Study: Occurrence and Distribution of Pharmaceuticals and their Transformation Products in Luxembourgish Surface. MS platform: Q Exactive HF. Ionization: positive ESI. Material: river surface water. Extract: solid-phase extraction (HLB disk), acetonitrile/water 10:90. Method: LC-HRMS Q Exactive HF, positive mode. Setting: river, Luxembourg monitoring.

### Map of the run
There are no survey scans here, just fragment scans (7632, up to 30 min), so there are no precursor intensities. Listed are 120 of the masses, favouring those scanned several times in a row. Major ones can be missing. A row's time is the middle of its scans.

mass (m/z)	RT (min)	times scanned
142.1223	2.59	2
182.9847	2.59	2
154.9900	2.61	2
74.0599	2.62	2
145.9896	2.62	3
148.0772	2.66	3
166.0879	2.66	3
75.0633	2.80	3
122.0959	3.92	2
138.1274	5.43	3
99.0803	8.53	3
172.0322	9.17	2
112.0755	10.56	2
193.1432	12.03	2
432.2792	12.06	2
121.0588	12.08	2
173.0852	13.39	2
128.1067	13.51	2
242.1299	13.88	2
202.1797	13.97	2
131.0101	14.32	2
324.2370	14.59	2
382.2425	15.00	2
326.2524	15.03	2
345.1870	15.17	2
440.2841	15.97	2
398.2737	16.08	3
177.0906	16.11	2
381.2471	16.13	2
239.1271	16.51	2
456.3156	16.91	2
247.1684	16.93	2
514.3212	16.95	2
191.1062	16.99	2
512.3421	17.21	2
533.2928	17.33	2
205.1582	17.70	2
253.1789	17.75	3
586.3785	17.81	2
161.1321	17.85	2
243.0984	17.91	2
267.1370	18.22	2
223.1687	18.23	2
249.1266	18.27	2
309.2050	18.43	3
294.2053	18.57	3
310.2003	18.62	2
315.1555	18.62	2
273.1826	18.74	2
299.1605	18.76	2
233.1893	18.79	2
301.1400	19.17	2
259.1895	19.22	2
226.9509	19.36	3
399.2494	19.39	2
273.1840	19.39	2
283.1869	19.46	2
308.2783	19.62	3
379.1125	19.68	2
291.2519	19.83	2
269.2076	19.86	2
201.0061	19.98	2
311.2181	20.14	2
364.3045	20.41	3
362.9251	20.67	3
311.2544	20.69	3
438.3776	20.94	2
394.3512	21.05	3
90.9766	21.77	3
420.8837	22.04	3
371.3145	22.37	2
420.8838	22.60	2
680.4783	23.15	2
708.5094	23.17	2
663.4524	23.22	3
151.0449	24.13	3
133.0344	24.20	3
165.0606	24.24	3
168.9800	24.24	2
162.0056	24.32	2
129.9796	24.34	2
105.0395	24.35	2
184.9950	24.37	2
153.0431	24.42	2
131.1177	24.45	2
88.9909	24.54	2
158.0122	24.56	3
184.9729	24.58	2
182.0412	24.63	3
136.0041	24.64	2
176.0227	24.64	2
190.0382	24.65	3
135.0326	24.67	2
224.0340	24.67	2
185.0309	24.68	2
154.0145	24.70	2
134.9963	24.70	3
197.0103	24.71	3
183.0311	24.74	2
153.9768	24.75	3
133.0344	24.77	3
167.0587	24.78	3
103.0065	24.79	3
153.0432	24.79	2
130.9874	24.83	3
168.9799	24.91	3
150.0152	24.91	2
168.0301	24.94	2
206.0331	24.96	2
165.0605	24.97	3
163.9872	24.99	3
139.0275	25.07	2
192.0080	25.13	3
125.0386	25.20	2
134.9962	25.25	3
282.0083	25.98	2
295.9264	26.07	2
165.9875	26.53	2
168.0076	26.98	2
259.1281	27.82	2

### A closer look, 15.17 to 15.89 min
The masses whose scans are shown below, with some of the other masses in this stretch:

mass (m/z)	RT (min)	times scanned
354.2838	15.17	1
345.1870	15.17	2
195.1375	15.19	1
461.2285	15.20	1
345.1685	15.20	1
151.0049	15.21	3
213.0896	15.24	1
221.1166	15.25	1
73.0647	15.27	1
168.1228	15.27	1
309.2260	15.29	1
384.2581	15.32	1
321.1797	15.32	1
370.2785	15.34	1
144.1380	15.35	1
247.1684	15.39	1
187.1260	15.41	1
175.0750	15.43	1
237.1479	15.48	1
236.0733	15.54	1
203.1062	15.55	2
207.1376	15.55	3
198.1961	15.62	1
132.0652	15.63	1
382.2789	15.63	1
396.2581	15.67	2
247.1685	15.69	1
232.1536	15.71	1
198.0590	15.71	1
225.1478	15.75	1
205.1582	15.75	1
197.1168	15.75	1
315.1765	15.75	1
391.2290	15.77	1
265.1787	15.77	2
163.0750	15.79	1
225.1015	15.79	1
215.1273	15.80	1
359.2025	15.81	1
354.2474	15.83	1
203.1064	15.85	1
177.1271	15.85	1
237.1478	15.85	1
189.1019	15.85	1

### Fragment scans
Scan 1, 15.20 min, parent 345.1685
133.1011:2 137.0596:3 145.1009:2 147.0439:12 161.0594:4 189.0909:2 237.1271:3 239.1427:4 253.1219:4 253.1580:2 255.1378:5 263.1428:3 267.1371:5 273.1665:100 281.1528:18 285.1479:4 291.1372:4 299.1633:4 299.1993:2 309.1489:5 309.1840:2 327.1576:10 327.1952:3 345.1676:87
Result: Ion C20H25O5+, likely [M+H]+ of C20H24O5; structure open.

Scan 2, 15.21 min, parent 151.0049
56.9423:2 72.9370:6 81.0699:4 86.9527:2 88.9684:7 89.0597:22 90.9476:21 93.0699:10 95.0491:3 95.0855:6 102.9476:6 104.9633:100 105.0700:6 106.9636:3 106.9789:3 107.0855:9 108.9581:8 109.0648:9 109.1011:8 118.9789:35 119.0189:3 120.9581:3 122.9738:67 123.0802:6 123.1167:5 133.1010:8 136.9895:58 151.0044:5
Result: Likely inorganic or metal-containing ion. Estimated probability 0.80.

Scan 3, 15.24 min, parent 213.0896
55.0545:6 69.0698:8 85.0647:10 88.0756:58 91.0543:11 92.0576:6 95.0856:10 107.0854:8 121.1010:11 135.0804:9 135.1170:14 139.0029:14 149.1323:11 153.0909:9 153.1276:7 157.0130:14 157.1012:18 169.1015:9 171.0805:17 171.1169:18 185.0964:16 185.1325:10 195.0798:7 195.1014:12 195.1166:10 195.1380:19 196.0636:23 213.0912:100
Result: Best ion formula, uncertain: C14H13O2+. A better scan would help confirm this.

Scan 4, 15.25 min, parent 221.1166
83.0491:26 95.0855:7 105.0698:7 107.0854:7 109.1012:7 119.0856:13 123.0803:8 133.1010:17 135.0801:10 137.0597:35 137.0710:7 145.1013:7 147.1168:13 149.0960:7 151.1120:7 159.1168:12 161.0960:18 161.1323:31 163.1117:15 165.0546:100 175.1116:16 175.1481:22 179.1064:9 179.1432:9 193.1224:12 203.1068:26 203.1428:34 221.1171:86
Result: Ion C13H17O3+, likely [M+H]+ of C13H16O3; structure open. Estimated probability 0.85.
Peak assignments: 221.1171 C13H17O3+ precursor; 203.1068 C13H15O2+ (H2O lost); 193.1224 C12H17O2+ (CO lost); 179.1064 C11H15O2+ (C2H2O lost); 175.1116 C12H15O+ (CH2O2 lost); 165.0546 C9H9O3+ (C4H8 lost); 163.1117 C11H15O+ (C2H2O2 lost); 161.0960 C11H13O+ (C2H4O2 lost); 159.1168 C12H15+ (CH2O3 lost); 151.1120 C10H15O+ (C3H2O2 lost); 149.0960 C10H13O+ (C3H4O2 lost); 147.1168 C11H15+ (C2H2O3 lost); 145.1013 C11H13+ (C2H4O3 lost); 137.0597 C8H9O2+ (C5H8O lost); 135.0801 C9H11O+ (C4H6O2 lost); 133.1010 C10H13+ (C3H4O3 lost); 123.0803 C8H11O+ (C5H6O2 lost); 119.0856 C9H11+; 109.1012 C8H13+; 107.0854 C8H11+; 105.0698 C8H9+; 95.0855 C7H11+; 83.0491 C5H7O+

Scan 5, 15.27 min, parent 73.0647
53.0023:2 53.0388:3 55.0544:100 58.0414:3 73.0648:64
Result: Ion C4H9O+, likely [M+H]+ of C4H8O; structure open. Estimated probability 0.95. Likely class: Organooxygen compounds.
Peak assignments: 73.0648 C4H9O+ precursor; 55.0544 C4H7+ (H2O lost)
Chance of each structure for C4H8O [M+H]+: Butanone, CCC(C)=O, p=0.47; 2-methylpropanal, CC(C)C=O, p=0.11; none of these, p=0.42

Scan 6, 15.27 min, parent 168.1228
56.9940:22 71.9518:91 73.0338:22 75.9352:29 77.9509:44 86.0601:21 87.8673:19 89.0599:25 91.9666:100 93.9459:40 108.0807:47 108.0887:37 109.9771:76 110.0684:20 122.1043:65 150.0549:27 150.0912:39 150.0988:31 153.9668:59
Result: Best ion formula, uncertain: C6H18NO4+. Another ion of the same compound would help confirm this.

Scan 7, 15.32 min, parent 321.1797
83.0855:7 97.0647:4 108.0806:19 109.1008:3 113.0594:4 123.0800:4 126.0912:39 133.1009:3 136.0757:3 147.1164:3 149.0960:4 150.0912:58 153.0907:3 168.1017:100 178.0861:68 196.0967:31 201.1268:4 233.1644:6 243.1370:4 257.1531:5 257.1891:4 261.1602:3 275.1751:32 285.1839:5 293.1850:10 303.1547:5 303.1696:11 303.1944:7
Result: Ion C17H25N2O4+, likely [M+H]+ of C17H24N2O4; structure open. Estimated probability 0.89.
Peak assignments: 303.1696 C17H23N2O3+ (H2O lost); 293.1850 C16H25N2O3+ (CO lost); 275.1751 C16H23N2O2+ (CH2O2 lost); 233.1644 C14H21N2O+ (C3H4O3 lost); 196.0967 C10H14NO3+; 178.0861 C10H12NO2+; 168.1017 C9H14NO2+; 150.0912 C9H12NO+; 126.0912 C7H12NO+; 108.0806 C7H10N+; 83.0855 C6H11+

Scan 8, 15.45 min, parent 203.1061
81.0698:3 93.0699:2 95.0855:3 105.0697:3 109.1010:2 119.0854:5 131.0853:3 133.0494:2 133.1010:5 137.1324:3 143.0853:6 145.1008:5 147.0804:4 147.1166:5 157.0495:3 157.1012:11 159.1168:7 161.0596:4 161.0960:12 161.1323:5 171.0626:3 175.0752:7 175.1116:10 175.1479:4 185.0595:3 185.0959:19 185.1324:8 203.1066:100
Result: The ion is C13H15O2+. Estimated probability 0.98.
Peak assignments: 203.1066 C13H15O2+ precursor; 185.0959 C13H13O+ (H2O lost); 175.1116 C12H15O+ (CO lost); 175.0752 C11H11O2+ (C2H4 lost); 161.0960 C11H13O+ (C2H2O lost); 161.0596 C10H9O2+ (C3H6 lost); 159.1168 C12H15+ (CO2 lost); 157.1012 C12H13+ (CH2O2 lost); 147.1166 C11H15+ (C2O2 lost); 147.0804 C10H11O+ (C3H4O lost); 145.1008 C11H13+ (C2H2O2 lost); 143.0853 C11H11+ (C2H4O2 lost); 133.1010 C10H13+ (C3H2O2 lost); 131.0853 C10H11+ (C3H4O2 lost); 119.0854 C9H11+ (C4H4O2 lost); 105.0697 C8H9+ (C5H6O2 lost); 95.0855 C7H11+; 93.0699 C7H9+; 81.0698 C6H9+

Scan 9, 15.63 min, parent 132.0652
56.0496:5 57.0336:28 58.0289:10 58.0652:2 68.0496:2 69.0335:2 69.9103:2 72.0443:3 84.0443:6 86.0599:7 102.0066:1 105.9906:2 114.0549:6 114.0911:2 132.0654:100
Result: The ion is C5H10NO3+. Estimated probability 1.00.
Peak assignments: 132.0654 C5H10NO3+ precursor; 114.0549 C5H8NO2+ (H2O lost); 86.0599 C4H8NO+ (CH2O2 lost); 84.0443 C4H6NO+ (CH4O2 lost); 72.0443 C3H6NO+ (C2H4O2 lost); 69.0335 C4H5O+ (CH5NO2 lost); 68.0496 C4H6N+ (CH2O2 + H2O lost); 58.0652 C3H8N+ (C2H2O3 lost); 58.0289 C2H4NO+ (C3H6O2 lost); 57.0336 C3H5O+ (C2H5NO2 lost); 56.0496 C3H6N+ (C2H4O3 lost)

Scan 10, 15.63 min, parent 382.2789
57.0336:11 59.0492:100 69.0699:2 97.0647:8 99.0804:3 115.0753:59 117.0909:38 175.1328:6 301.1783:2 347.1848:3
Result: Ion C18H40NO7+, likely [M+NH4]+ of C18H36O7; structure open. Estimated probability 0.98.
Peak assignments: 175.1328 C9H19O3+; 117.0909 C6H13O2+; 115.0753 C6H11O2+; 97.0647 C6H9O+; 59.0492 C3H7O+; 57.0336 C3H5O+

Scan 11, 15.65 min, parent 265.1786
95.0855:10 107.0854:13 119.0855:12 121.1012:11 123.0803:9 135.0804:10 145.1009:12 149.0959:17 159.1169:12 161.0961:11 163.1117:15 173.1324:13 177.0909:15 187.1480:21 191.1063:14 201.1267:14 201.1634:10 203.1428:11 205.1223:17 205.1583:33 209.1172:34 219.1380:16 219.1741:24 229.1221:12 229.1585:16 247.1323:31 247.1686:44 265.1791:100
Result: Best ion formula, uncertain: C16H25O3+. Estimated probability 0.88.
Peak assignments: 265.1791 C16H25O3+ precursor; 247.1686 C16H23O2+ (H2O lost); 229.1585 C16H21O+ (2 H2O lost); 219.1741 C15H23O+ (CH2O2 lost); 219.1380 C14H19O2+ (C2H6O lost); 209.1172 C12H17O3+ (C4H8 lost); 205.1583 C14H21O+ (C2H4O2 lost); 205.1223 C13H17O2+ (C3H8O lost); 203.1428 C14H19O+ (C2H6O2 lost); 201.1634 C15H21+ (CH2O2 + H2O lost); 201.1267 C14H17O+; 191.1063 C12H15O2+ (C4H10O lost); 187.1480 C14H19+ (C2H6O3 lost); 177.0909 C11H13O2+ (C5H12O lost); 173.1324 C13H17+ (C3H8O3 lost); 163.1117 C11H15O+; 161.0961 C11H13O+; 159.1169 C12H15+; 149.0959 C10H13O+; 145.1009 C11H13+; 135.0804 C9H11O+; 123.0803 C8H11O+; 121.1012 C9H13+; 119.0855 C9H11+; 107.0854 C8H11+; 95.0855 C7H11+

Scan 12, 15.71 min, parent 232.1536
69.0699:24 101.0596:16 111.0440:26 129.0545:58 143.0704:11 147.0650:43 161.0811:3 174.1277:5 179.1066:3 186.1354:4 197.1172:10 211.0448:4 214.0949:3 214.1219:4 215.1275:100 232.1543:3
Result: The ion is C11H22NO4+. Estimated probability 0.99.
Peak assignments: 232.1543 C11H22NO4+ precursor; 215.1275 C11H19O4+ (NH3 lost); 197.1172 C11H17O3+ (H2O + NH3 lost); 147.0650 C6H11O4+ (C5H11N lost); 143.0704 C7H11O3+ (C4H11NO lost); 129.0545 C6H9O3+; 111.0440 C6H7O2+; 101.0596 C5H9O2+; 69.0699 C5H9+

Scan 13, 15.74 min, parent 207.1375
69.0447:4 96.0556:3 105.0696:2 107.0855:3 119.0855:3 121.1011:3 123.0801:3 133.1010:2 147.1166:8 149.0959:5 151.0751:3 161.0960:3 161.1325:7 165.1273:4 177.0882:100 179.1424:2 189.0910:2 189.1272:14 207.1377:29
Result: The ion is C13H19O2+. Some main peaks are unassigned, so the spectrum may be mixed.

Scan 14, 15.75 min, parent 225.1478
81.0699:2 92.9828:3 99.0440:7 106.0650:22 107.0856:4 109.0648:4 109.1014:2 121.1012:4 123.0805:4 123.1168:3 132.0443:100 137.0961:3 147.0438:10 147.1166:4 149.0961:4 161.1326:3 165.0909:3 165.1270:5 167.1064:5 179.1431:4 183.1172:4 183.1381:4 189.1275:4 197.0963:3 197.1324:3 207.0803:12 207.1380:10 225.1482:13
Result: The ion is C13H21O3+. A better scan would help confirm this. Some main peaks are unassigned, so the spectrum may be mixed.

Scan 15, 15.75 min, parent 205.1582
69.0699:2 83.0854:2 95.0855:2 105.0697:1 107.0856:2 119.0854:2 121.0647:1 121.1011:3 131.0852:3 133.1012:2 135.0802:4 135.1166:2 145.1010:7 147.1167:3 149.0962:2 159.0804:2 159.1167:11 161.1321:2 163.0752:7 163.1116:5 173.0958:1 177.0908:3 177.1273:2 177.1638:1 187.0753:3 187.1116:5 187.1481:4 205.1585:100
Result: The ion is C14H21O+. Estimated probability 1.00.
Peak assignments: 205.1585 C14H21O+ precursor; 187.1481 C14H19+ (H2O lost); 177.1638 C13H21+ (CO lost); 177.1273 C12H17O+ (C2H4 lost); 163.1116 C11H15O+ (C3H6 lost); 161.1321 C12H17+ (C2H4O lost); 159.1167 C12H15+ (C2H6O lost); 149.0962 C10H13O+ (C4H8 lost); 147.1167 C11H15+ (C3H6O lost); 145.1010 C11H13+ (C3H8O lost); 135.1166 C10H15+ (C4H6O lost); 135.0802 C9H11O+ (C5H10 lost); 133.1012 C10H13+ (C4H8O lost); 131.0852 C10H11+ (C4H10O lost); 121.1011 C9H13+ (C5H8O lost); 121.0647 C8H9O+ (C6H12 lost); 119.0854 C9H11+ (C5H10O lost); 107.0856 C8H11+ (C6H10O lost); 105.0697 C8H9+; 95.0855 C7H11+; 83.0854 C6H11+; 69.0699 C5H9+

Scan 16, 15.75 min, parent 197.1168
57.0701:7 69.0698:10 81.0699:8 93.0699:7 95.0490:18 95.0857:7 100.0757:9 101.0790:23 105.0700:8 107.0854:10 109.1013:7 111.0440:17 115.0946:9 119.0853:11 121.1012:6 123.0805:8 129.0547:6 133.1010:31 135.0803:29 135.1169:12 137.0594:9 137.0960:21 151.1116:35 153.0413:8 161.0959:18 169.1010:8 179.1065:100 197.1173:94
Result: Tentatively Loliolide, CC1(C)CC(O)CC2(C)OC(=O)C=C12 (C11H16O3, [M+H]+). Estimated probability 0.60.
Peak assignments: 197.1173 C11H17O3+ precursor; 179.1065 C11H15O2+ (H2O lost); 161.0959 C11H13O+ (2 H2O lost); 151.1116 C10H15O+ (CH2O2 lost); 137.0960 C9H13O+ (C2H4O2 lost); 137.0594 C8H9O2+ (C3H8O lost); 135.1169 C10H15+ (CH2O3 lost); 135.0803 C9H11O+ (C2H6O2 lost); 133.1010 C10H13+ (CH2O2 + H2O lost); 129.0547 C6H9O3+ (C5H8 lost); 123.0805 C8H11O+ (C3H6O2 lost); 121.1012 C9H13+ (C2H4O3 lost); 119.0853 C9H11+ (C2H6O3 lost); 111.0440 C6H7O2+ (C5H10O lost); 109.1013 C8H13+ (C3H4O3 lost); 107.0854 C8H11+ (C3H6O3 lost); 105.0700 C8H9+ (C3H8O3 lost); 95.0857 C7H11+; 95.0490 C6H7O+; 93.0699 C7H9+; 81.0699 C6H9+; 69.0698 C5H9+; 57.0701 C4H9+
Chance of each structure for C11H16O3 [M+H]+: Loliolide, CC1(C)CC(O)CC2(C)OC(=O)C=C12, p=0.60; none of these, p=0.40

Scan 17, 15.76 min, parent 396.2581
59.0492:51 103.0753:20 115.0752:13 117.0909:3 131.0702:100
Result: Ion C18H38NO8+, likely [M+NH4]+ of C18H34O8; structure open. Estimated probability 0.93.
Peak assignments: 131.0702 C6H11O3+; 115.0752 C6H11O2+; 103.0753 C5H11O2+; 59.0492 C3H7O+

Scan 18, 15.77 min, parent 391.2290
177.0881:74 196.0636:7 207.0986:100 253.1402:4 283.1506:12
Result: Level 2: Hexa(methoxymethyl)melamine | C15H30N6O6 | [M+H]+ | COCN(COC)c1nc(N(COC)COC)nc(N(COC)COC)n1.
Peak assignments: 253.1402 C9H21N2O6+; 177.0881 C7H9N6+

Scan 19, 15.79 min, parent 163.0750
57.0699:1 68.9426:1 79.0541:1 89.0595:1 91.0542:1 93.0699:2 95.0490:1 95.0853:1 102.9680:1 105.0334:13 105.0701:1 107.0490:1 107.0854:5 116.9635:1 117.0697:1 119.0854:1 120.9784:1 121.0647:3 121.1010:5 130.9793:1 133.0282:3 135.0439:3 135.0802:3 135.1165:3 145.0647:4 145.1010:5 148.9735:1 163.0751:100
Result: The ion is C10H11O2+. Estimated probability 1.00.
Peak assignments: 163.0751 C10H11O2+ precursor; 145.0647 C10H9O+ (H2O lost); 135.0802 C9H11O+ (CO lost); 135.0439 C8H7O2+ (C2H4 lost); 133.0282 C8H5O2+ (C2H6 lost); 121.0647 C8H9O+ (C2H2O lost); 119.0854 C9H11+ (CO2 lost); 117.0697 C9H9+ (CH2O2 lost); 107.0854 C8H11+ (C2O2 lost); 107.0490 C7H7O+ (C3H4O lost); 105.0701 C8H9+ (C2H2O2 lost); 105.0334 C7H5O+ (C3H6O lost); 95.0490 C6H7O+ (C4H4O lost); 93.0699 C7H9+ (C3H2O2 lost); 91.0542 C7H7+ (C3H4O2 lost); 79.0541 C6H7+ (C4H4O2 lost)
Chance of each structure for C10H10O2 [M+H]+: Allyl benzoate, C=CCOC(=O)c1ccccc1, p=0.32; Benzoylacetone, CC(=O)CC(=O)c1ccccc1, p=0.10; cyclopropyl benzoate, O=C(OC1CC1)c1ccccc1, p=0.06; none of these, p=0.52

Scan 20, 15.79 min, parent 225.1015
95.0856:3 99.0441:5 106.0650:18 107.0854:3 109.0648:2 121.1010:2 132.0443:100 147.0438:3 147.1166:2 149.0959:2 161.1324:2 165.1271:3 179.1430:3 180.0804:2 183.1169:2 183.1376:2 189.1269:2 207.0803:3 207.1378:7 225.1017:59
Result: The ion is C14H13N2O+. Estimated probability 1.00.
Peak assignments: 225.1017 C14H13N2O+ precursor; 132.0443 C8H6NO+ (C6H7N lost); 106.0650 C7H8N+

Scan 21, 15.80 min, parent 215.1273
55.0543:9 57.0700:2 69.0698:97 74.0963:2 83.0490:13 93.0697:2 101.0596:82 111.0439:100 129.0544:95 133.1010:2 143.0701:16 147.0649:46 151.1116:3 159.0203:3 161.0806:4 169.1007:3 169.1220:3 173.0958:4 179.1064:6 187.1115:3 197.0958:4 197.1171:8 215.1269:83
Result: Ion C11H19O4+, likely [M+H]+ of C11H18O4; structure open. Estimated probability 0.88.
Peak assignments: 215.1269 C11H19O4+ precursor; 197.1171 C11H17O3+ (H2O lost); 179.1064 C11H15O2+ (2 H2O lost); 161.0806 C7H13O4+ (C4H6 lost); 147.0649 C6H11O4+ (C5H8 lost); 143.0701 C7H11O3+ (C4H8O lost); 129.0544 C6H9O3+ (C5H10O lost); 111.0439 C6H7O2+; 101.0596 C5H9O2+; 83.0490 C5H7O+; 69.0698 C5H9+; 55.0543 C4H7+
Chance of each structure for C11H18O4 [M+H]+: 3,3-dimethyl-1,5-dioxacycloundecane-6,11-dione, CC1(C)COC(=O)CCCCC(=O)OC1, p=0.18; 1,7-dioxacyclotridecane-8,13-dione, O=C1CCCCC(=O)OCCCCCO1, p=0.15; none of these, p=0.67

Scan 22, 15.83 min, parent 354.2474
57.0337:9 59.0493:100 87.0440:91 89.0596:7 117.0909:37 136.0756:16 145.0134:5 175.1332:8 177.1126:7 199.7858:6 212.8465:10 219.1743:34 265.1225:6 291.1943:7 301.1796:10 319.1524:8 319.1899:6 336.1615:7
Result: Ion C16H36NO7+, likely [M+NH4]+ of C16H32O7; structure open. Estimated probability 0.93.
Peak assignments: 219.1743 C15H23O+; 177.1126 C8H17O4+; 175.1332 C9H19O3+; 145.0134 C5H5O5+; 117.0909 C6H13O2+; 89.0596 C4H9O2+; 87.0440 C4H7O2+; 59.0493 C3H7O+; 57.0337 C3H5O+
Chance of each structure for C16H32O7 [M+NH4]+: CC(O)COC(C)COC(C)COC(C)COC(C)COC=O (in silico), p=0.11; CC(COC(C)COC(C)COC(C)COC(C)CO)OC=O (in silico), p=0.05; none of these, p=0.84

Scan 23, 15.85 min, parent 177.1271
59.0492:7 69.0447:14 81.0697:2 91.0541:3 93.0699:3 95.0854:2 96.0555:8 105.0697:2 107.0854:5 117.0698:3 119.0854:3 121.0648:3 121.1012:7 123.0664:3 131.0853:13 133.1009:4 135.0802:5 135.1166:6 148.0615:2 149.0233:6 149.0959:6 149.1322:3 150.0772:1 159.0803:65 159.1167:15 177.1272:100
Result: The ion is C12H17O+.

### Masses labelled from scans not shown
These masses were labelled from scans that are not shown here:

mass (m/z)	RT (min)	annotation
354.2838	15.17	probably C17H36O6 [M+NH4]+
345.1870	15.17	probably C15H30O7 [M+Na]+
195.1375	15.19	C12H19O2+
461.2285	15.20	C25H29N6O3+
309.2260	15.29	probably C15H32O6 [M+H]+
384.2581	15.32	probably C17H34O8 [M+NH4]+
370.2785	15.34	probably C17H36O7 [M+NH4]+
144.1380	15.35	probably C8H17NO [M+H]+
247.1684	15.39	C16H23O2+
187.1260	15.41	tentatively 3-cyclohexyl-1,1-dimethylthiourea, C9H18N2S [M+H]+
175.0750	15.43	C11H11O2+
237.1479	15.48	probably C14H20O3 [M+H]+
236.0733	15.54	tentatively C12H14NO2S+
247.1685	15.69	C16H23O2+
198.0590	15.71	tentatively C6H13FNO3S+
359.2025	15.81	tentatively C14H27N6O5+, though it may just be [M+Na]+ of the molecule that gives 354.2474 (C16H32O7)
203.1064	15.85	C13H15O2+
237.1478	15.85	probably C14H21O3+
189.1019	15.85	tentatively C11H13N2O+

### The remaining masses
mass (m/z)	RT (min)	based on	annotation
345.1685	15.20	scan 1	probably C20H24O5 [M+H]+
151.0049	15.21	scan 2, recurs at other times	probably an inorganic or metal-containing ion (perhaps background, or a peak's tail)
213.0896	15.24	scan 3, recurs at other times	tentatively C14H13O2+ (perhaps background, or a peak's tail)
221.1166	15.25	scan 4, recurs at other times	probably C13H16O3 [M+H]+ (perhaps background, or a peak's tail)
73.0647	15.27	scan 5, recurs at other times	probably C4H8O [M+H]+ (perhaps background, or a peak's tail)
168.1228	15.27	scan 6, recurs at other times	tentatively C6H18NO4+ (perhaps background, or a peak's tail)
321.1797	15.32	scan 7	probably C17H24N2O4 [M+H]+
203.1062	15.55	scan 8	C13H15O2+
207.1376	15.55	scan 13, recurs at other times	probably C13H19O2+ (the spectrum may be mixed) (perhaps background, or a peak's tail)
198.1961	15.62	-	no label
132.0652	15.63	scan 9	C5H10NO3+
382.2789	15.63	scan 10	probably C18H36O7 [M+NH4]+
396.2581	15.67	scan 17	probably C18H34O8 [M+NH4]+
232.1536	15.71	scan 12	C11H22NO4+
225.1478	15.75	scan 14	probably C13H21O3+ (the spectrum may be mixed)
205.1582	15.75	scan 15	C14H21O+
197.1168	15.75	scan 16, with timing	tentatively Loliolide, C11H16O3 [M+H]+, though it may just be [M+H-H2O]+ of the molecule that gives 215.1273 (C11H18O4)
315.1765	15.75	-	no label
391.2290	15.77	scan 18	putatively Hexa(methoxymethyl)melamine, C15H30N6O6 [M+H]+, usually a lab contaminant
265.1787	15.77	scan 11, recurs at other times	tentatively C16H25O3+ (perhaps background, or a peak's tail)
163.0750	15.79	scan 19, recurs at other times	C10H11O2+ (perhaps background, or a peak's tail)
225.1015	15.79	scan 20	C14H13N2O+
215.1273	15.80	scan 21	probably C11H18O4 [M+H]+
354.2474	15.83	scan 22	probably C16H32O7 [M+NH4]+
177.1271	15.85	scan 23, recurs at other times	probably C12H17O+ (perhaps background, or a peak's tail)